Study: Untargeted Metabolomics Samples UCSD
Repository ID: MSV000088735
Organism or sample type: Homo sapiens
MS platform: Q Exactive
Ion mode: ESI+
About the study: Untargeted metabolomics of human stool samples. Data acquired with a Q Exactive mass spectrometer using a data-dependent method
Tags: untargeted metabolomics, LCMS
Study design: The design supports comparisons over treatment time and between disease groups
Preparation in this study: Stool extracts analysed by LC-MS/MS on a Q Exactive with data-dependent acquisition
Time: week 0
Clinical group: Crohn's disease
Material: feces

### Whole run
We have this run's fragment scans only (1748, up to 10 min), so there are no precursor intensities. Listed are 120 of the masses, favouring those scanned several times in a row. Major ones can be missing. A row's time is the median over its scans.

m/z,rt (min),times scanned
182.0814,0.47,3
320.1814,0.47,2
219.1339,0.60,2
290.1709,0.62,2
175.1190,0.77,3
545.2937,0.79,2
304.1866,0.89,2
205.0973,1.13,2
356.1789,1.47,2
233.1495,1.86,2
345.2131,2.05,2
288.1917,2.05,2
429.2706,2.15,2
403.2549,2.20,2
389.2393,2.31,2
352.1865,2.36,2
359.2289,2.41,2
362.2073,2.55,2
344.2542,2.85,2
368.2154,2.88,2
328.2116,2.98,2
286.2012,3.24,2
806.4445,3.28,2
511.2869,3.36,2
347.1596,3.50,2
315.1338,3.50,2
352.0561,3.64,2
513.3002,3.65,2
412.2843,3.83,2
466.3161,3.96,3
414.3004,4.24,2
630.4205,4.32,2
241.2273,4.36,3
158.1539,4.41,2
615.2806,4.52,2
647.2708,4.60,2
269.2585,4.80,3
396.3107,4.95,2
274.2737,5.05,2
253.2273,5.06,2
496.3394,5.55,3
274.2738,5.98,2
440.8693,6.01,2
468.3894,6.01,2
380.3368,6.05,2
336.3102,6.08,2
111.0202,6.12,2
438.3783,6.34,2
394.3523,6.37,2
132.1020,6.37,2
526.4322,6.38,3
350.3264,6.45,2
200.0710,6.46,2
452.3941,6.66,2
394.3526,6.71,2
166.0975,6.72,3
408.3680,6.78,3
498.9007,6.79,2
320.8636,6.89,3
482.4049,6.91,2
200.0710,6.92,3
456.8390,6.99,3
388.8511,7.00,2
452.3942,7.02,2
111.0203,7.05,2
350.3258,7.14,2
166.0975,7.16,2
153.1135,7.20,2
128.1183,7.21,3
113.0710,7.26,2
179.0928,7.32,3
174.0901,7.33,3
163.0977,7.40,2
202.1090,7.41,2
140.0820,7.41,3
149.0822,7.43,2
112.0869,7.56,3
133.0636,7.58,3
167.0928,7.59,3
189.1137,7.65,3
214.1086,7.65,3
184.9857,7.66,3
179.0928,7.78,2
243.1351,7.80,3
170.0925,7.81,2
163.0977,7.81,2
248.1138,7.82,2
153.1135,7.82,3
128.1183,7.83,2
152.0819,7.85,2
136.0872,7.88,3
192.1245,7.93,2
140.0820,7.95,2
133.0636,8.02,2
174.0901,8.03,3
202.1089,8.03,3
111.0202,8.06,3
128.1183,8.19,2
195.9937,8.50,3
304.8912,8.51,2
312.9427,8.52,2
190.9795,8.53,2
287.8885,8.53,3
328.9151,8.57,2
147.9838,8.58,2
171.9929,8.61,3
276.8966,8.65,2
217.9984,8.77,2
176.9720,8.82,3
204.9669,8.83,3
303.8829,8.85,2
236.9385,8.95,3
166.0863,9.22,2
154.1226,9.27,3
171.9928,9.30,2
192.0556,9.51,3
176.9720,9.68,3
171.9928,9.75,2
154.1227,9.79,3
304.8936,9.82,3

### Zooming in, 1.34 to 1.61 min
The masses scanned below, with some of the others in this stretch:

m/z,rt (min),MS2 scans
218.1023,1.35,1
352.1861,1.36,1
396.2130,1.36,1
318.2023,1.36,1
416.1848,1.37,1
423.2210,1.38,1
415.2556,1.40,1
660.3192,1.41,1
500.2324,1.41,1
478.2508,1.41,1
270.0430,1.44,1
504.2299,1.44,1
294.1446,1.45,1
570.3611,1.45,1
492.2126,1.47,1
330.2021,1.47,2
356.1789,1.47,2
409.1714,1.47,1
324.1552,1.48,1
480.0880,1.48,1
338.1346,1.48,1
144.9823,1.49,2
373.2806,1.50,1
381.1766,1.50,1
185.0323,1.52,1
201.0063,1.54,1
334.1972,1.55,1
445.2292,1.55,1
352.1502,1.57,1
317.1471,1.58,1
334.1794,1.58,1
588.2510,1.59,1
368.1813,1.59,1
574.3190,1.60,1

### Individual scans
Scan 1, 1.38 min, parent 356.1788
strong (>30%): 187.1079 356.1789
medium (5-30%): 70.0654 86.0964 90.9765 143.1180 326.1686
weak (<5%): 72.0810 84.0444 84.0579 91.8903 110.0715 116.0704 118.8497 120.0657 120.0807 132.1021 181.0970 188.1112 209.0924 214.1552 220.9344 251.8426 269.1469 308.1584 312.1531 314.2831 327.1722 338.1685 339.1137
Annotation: Tentative composition C14H27N3NaO6+. This scan alone may not settle the call. Confidence 0.75.
Annotated peaks: 356.1789 precursor | 338.1685 C14H25N3NaO5+ (H2O lost) | 326.1686 C13H25N3NaO5+ (CH2O lost) | 312.1531 C12H23N3NaO5+ (C2H4O lost) | 308.1584 C13H23N3NaO4+ (CH4O2 lost) | 269.1469 C11H22N2NaO4+ (C3H5NO2 lost) | 214.1552 C10H20N3O2+ (C4H7NaO4 lost) | 187.1079 C8H15N2O3+ (C6H12NNaO3 lost) | 181.0970 C9H13N2O2+ | 143.1180 C7H15N2O+ | 132.1021 C6H14NO2+ | 120.0807 C8H10N+ | 116.0704 C5H10NO2+ | 110.0715 C5H8N3+ | 86.0964 C5H12N+ | 84.0444 C4H6NO+ | 72.0810 C4H10N+ | 70.0654 C4H8N+

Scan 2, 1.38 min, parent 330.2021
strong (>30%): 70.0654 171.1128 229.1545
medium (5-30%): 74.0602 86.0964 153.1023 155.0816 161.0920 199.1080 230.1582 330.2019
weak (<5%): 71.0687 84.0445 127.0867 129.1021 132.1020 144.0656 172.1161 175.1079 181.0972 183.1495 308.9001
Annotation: Ion C15H28N3O5+, likely [M+H]+ of C15H27N3O5; structure open. Confidence 0.99.
Annotated peaks: 330.2019 precursor | 229.1545 C11H21N2O3+ (C4H7NO2 lost) | 199.1080 C9H15N2O3+ (C6H13NO2 lost) | 171.1128 C8H15N2O2+ (C7H13NO3 lost) | 161.0920 C6H13N2O3+ (C9H15NO2 lost) | 155.0816 C7H11N2O2+ (C8H17NO3 lost) | 153.1023 C8H13N2O+ (C7H15NO4 lost) | 132.1020 C6H14NO2+ (C9H14N2O3 lost) | 86.0964 C5H12N+ | 84.0445 C4H6NO+ | 74.0602 C3H8NO+ | 70.0654 C4H8N+
Chance of each structure for C15H27N3O5 [M+H]+: Thr-Pro-Ile, CCC(C)C(NC(=O)C1CCCN1C(=O)C(N)C(C)O)C(=O)O 27% | Thr-Pro-Leu, CC(C)CC(NC(=O)C1CCCN1C(=O)C(N)C(C)O)C(=O)O 15% | other 58%

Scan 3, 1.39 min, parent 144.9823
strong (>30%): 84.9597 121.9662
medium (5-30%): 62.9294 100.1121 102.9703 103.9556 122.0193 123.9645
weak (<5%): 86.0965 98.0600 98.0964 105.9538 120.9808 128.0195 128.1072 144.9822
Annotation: Reads as inorganic or metal-containing ion. Confidence 0.80.

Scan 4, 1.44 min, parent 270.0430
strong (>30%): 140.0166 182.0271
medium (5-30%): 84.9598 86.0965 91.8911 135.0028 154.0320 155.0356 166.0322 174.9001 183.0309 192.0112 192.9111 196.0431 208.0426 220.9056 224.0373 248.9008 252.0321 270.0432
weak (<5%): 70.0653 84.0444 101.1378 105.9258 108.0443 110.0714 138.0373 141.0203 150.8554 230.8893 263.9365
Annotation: [M+H]+ of C11H11NO5S; best candidate, uncertain: 3-(5-acetamido-2-hydroxyphenyl)sulfanyl-2-oxopropanoic acid, CC(=O)Nc1ccc(O)c(SCC(=O)C(=O)O)c1. Confidence 0.54.
Annotated peaks: 270.0432 precursor | 252.0321 C11H10NO4S+ (H2O lost) | 224.0373 C10H10NO3S+ (CH2O2 lost) | 208.0426 C10H10NO2S+ (CH2O3 lost) | 196.0431 C9H10NO2S+ (C2H2O3 lost) | 192.0112 C9H6NO2S+ (C2H6O3 lost) | 182.0271 C8H8NO2S+ (C3H4O3 lost) | 166.0322 C8H8NOS+ (C3H4O4 lost) | 154.0320 C7H8NOS+ (C4H4O4 lost) | 140.0166 C6H6NOS+ (C5H6O4 lost)
Chance of each structure for C11H11NO5S [M+H]+: 3-(5-acetamido-2-hydroxyphenyl)sulfanyl-2-oxopropanoic acid, CC(=O)Nc1ccc(O)c(SCC(=O)C(=O)O)c1 54% | other 46%

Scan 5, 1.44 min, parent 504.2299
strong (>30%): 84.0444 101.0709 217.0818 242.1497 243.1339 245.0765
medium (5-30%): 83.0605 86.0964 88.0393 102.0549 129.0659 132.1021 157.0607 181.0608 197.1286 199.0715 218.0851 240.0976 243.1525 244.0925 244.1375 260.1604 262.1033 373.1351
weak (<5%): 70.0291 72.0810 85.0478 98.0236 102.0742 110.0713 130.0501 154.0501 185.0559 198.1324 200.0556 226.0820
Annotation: Ion C20H34N5O10+, likely [M+H]+ of C20H33N5O10; structure open. Confidence 1.00.
Annotated peaks: 373.1351 C14H21N4O8+ (C6H13NO2 lost) | 262.1033 C9H16N3O6+ | 260.1604 C11H22N3O4+ | 245.0765 C9H13N2O6+ | 244.0925 C9H14N3O5+ | 243.1339 C11H19N2O4+ | 242.1497 C11H20N3O3+ | 240.0976 C10H14N3O4+ | 217.0818 C8H13N2O5+ | 199.0715 C8H11N2O4+ | 197.1286 C10H17N2O2+ | 185.0559 C7H9N2O4+ | 181.0608 C8H9N2O3+ | 157.0607 C6H9N2O3+ | 132.1021 C6H14NO2+ | 129.0659 C5H9N2O2+ | 110.0713 C5H8N3+ | 102.0549 C4H8NO2+ | 101.0709 C4H9N2O+ | 88.0393 C3H6NO2+ | 86.0964 C5H12N+ | 84.0444 C4H6NO+ | 83.0605 C4H7N2+ | 72.0810 C4H10N+
Chance of each structure for C20H33N5O10 [M+H]+: CC(C)CC(NC(=O)C(CCC(N)=O)NC(=O)C(CCC(=O)O)NC(=O)C(N)CC(=O)O)C(=O)O (in silico) 15% | CCC(C)C(NC(=O)C(CCC(N)=O)NC(=O)C(CCC(=O)O)NC(=O)C(N)CC(=O)O)C(=O)O (in silico) 3% | other 82%

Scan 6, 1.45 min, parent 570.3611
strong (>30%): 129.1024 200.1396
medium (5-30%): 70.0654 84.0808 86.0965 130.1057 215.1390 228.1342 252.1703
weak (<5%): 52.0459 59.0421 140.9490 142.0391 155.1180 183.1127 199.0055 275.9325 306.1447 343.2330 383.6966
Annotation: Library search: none. No formula scored well. Low-mass fragments fit 129.1024 C6H13N2O+, 86.0965 C5H12N+, 84.0808 C5H10N+, 70.0654 C4H8N+. Often a marker: 84.0808 (lysine or pipecolate immonium); isomers are possible.

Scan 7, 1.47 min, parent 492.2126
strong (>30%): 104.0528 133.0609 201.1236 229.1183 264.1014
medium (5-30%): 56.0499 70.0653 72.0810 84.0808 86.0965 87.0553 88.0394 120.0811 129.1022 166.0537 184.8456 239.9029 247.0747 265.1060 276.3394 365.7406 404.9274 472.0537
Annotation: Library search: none. No formula scored well. Low-mass fragments fit 129.1022 C6H13N2O+, 120.0811 C8H10N+, 88.0394 C3H6NO2+, 87.0553 C3H7N2O+, 86.0965 C5H12N+, 84.0808 C5H10N+, 72.0810 C4H10N+, 70.0653 C4H8N+, 56.0499 C3H6N+. Often a marker: 86.0965 (leucine or isoleucine immonium); isomers are possible.

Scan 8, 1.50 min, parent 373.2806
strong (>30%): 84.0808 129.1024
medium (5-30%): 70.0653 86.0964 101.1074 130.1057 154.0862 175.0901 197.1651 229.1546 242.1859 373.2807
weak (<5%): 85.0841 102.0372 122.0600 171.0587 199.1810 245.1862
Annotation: Tentatively Lys-Leu-Ile, CCC(C)C(NC(=O)C(CC(C)C)NC(=O)C(N)CCCCN)C(=O)O or a related isomer (C18H36N4O4, [M+H]+). Confidence 0.51.
Annotated peaks: 373.2807 precursor | 242.1859 C12H24N3O2+ (C6H13NO2 lost) | 229.1546 C11H21N2O3+ (C7H16N2O lost) | 197.1651 C11H21N2O+ (C7H16N2O3 lost) | 154.0862 C8H12NO2+ | 129.1024 C6H13N2O+ | 101.1074 C5H13N2+ | 86.0964 C5H12N+ | 84.0808 C5H10N+ | 70.0653 C4H8N+

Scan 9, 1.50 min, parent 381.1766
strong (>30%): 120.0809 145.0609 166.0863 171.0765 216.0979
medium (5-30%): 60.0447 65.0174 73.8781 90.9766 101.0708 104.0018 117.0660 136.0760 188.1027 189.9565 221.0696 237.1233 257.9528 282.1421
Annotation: Ion C17H25N4O6+, likely [M+H]+ of C17H24N4O6; structure open. Confidence 0.87.
Annotated peaks: 237.1233 C12H17N2O3+ (C5H8N2O3 lost) | 216.0979 C8H14N3O4+ (C9H11NO2 lost) | 188.1027 C7H14N3O3+ (C10H11NO3 lost) | 171.0765 C7H11N2O3+ | 166.0863 C9H12NO2+ | 145.0609 C5H9N2O3+ | 136.0760 C8H10NO+ | 120.0809 C8H10N+ | 117.0660 C4H9N2O2+ | 101.0708 C4H9N2O+ | 60.0447 C2H6NO+
Chance of each structure for C17H24N4O6 [M+H]+: CC(NC(=O)CNC(=O)C(N)CO)C(=O)NC(Cc1ccccc1)C(=O)O (in silico) 8% | Ser-Gln-Phe, NC(=O)CCC(NC(=O)C(N)CO)C(=O)NC(Cc1ccccc1)C(=O)O 5% | CC(NC(=O)C(N)CC(O)C(N)=O)C(=O)NC(Cc1ccccc1)C(=O)O (in silico) 4% | other 83%

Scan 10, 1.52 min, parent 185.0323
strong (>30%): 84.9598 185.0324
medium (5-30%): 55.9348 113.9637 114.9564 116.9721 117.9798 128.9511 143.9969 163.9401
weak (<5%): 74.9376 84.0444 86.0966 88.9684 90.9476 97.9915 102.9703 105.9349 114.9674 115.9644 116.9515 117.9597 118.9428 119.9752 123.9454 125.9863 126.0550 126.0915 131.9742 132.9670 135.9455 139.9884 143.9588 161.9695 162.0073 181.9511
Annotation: Reads as inorganic or metal-containing ion. Confidence 0.80.

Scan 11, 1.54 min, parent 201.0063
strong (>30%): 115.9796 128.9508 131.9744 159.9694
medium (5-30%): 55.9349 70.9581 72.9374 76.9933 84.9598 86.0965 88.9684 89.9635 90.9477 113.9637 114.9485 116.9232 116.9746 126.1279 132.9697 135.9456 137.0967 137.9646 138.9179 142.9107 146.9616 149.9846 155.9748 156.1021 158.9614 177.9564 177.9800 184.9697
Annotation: Reads as inorganic or metal-containing ion. Confidence 0.65.

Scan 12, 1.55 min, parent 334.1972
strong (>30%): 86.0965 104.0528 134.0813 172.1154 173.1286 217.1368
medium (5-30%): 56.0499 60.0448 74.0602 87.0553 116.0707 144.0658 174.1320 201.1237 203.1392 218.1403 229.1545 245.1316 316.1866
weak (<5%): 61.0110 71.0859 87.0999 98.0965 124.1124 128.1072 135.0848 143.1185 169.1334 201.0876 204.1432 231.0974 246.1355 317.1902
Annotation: Ion C14H28N3O6+, likely [M+H]+ of C14H27N3O6; structure open. Confidence 0.99.
Annotated peaks: 316.1866 C14H26N3O5+ (H2O lost) | 231.0974 C9H15N2O5+ (C5H13NO lost) | 229.1545 C11H21N2O3+ (C3H7NO3 lost) | 203.1392 C9H19N2O3+ (C5H9NO3 lost) | 201.1237 C9H17N2O3+ (C5H11NO3 lost) | 173.1286 C8H17N2O2+ (C6H11NO4 lost) | 144.0658 C6H10NO3+ (C8H18N2O3 lost) | 134.0813 C5H12NO3+ | 128.1072 C7H14NO+ | 116.0707 C5H10NO2+ | 87.0553 C3H7N2O+ | 86.0965 C5H12N+ | 74.0602 C3H8NO+ | 60.0448 C2H6NO+ | 56.0499 C3H6N+

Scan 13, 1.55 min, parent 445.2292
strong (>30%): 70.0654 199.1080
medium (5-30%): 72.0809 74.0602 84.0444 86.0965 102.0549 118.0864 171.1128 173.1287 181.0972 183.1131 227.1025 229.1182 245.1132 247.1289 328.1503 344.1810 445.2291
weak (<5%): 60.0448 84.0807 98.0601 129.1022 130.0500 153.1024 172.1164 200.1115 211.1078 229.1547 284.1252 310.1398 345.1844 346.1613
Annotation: Ion C19H33N4O8+, likely [M+H]+ of C19H32N4O8; structure open. Confidence 0.97. Class: Polypeptides.
Annotated peaks: 445.2291 precursor | 344.1810 C15H26N3O6+ (C4H7NO2 lost) | 328.1503 C14H22N3O6+ (C5H11NO2 lost) | 247.1289 C10H19N2O5+ (C9H14N2O3 lost) | 245.1132 C10H17N2O5+ | 229.1547 C11H21N2O3+ | 229.1182 C10H17N2O4+ | 227.1025 C10H15N2O4+ | 199.1080 C9H15N2O3+ | 183.1131 C9H15N2O2+ | 181.0972 C9H13N2O2+ | 173.1287 C8H17N2O2+ | 171.1128 C8H15N2O2+ | 118.0864 C5H12NO2+ | 102.0549 C4H8NO2+ | 86.0965 C5H12N+ | 84.0444 C4H6NO+ | 74.0602 C3H8NO+ | 72.0809 C4H10N+ | 70.0654 C4H8N+
Chance of each structure for C19H32N4O8 [M+H]+: CC(C)C(NC(=O)C(CCC(=O)O)NC(=O)C1CCCN1C(=O)C(N)C(C)O)C(=O)O (in silico) 17% | other 83%

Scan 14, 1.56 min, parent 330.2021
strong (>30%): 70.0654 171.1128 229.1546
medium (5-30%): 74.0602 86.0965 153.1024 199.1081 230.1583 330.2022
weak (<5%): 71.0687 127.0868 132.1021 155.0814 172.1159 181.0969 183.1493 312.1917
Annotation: Ion C15H28N3O5+, likely [M+H]+ of C15H27N3O5; structure open. Confidence 1.00. Class: Carboxylic acids and derivatives.
Annotated peaks: 330.2022 precursor | 229.1546 C11H21N2O3+ (C4H7NO2 lost) | 199.1081 C9H15N2O3+ (C6H13NO2 lost) | 171.1128 C8H15N2O2+ (C7H13NO3 lost) | 155.0814 C7H11N2O2+ (C8H17NO3 lost) | 153.1024 C8H13N2O+ (C7H15NO4 lost) | 132.1021 C6H14NO2+ (C9H14N2O3 lost) | 127.0868 C6H11N2O+ | 86.0965 C5H12N+ | 74.0602 C3H8NO+ | 70.0654 C4H8N+
Chance of each structure for C15H27N3O5 [M+H]+: Thr-Pro-Ile, CCC(C)C(NC(=O)C1CCCN1C(=O)C(N)C(C)O)C(=O)O 27% | Thr-Pro-Leu, CC(C)CC(NC(=O)C1CCCN1C(=O)C(N)C(C)O)C(=O)O 15% | other 58%

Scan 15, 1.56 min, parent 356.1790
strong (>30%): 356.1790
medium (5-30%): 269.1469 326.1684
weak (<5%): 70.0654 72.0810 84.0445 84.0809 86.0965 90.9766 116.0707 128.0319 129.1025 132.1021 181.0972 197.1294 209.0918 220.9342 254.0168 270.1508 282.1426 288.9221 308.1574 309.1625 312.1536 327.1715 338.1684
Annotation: Comes out with scan 12, and together they fit one molecule, C14H27N3O6, as [M+H]+ there and [M+Na]+ here. The ion is then C14H27N3NaO6+.
Annotated peaks: 356.1790 precursor | 338.1684 C14H25N3NaO5+ (H2O lost) | 326.1684 C13H25N3NaO5+ (CH2O lost) | 312.1536 C12H23N3NaO5+ (C2H4O lost) | 308.1574 C13H23N3NaO4+ (CH4O2 lost) | 282.1426 C11H21N3NaO4+ (C3H6O2 lost) | 269.1469 C11H22N2NaO4+ (C3H5NO2 lost) | 181.0972 C9H13N2O2+ | 132.1021 C6H14NO2+ | 129.1025 C6H13N2O+ | 116.0707 C5H10NO2+ | 86.0965 C5H12N+ | 84.0809 C5H10N+ | 72.0810 C4H10N+ | 70.0654 C4H8N+

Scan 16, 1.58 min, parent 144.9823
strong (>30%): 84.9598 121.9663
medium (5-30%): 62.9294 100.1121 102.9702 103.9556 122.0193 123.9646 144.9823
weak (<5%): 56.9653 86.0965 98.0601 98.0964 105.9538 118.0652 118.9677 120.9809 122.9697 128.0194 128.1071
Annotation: Reads as inorganic or metal-containing ion. Confidence 0.80.

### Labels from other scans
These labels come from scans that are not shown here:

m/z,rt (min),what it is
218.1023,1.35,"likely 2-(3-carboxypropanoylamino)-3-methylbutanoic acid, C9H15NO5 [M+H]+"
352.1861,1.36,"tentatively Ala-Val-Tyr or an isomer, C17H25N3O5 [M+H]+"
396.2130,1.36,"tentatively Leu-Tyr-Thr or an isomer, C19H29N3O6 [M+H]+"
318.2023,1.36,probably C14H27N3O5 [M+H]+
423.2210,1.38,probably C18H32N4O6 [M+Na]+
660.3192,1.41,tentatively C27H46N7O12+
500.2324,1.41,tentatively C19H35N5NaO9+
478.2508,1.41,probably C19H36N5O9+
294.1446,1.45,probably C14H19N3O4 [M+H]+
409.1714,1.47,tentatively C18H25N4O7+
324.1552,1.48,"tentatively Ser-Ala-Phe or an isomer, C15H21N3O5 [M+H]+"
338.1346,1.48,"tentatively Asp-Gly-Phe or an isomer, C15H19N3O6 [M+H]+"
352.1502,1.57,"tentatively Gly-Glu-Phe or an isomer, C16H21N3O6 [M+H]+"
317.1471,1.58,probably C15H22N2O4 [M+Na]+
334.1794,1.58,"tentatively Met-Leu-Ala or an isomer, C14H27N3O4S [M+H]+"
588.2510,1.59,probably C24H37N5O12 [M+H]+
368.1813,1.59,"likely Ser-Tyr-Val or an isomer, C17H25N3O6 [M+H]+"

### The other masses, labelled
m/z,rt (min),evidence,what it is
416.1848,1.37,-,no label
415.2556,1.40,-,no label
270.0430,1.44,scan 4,"tentatively 3-(5-acetamido-2-hydroxyphenyl)sulfanyl-2-oxopropanoic acid, C11H11NO5S [M+H]+"
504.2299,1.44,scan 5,probably C20H33N5O10 [M+H]+
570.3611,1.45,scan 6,no label
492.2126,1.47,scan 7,no label
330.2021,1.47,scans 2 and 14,probably C15H27N3O5 [M+H]+
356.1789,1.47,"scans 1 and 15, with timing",probably [M+Na]+ of the molecule that gives 334.1972 (C14H27N3O6)
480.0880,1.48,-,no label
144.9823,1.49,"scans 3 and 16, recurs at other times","probably an inorganic or metal-containing ion (perhaps background, or a peak's tail)"
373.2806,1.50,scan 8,"tentatively Lys-Leu-Ile or an isomer, C18H36N4O4 [M+H]+"
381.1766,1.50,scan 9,probably C17H24N4O6 [M+H]+
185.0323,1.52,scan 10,probably an inorganic or metal-containing ion
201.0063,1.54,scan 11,probably an inorganic or metal-containing ion
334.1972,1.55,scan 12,probably C14H27N3O6 [M+H]+
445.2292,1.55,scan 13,probably C19H32N4O8 [M+H]+
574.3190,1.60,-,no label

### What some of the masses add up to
- At 1.55 min, 2 masses probably come from one molecule, C14H27N3O6: 334.1972 [M+H]+ and 356.1789 [M+Na]+.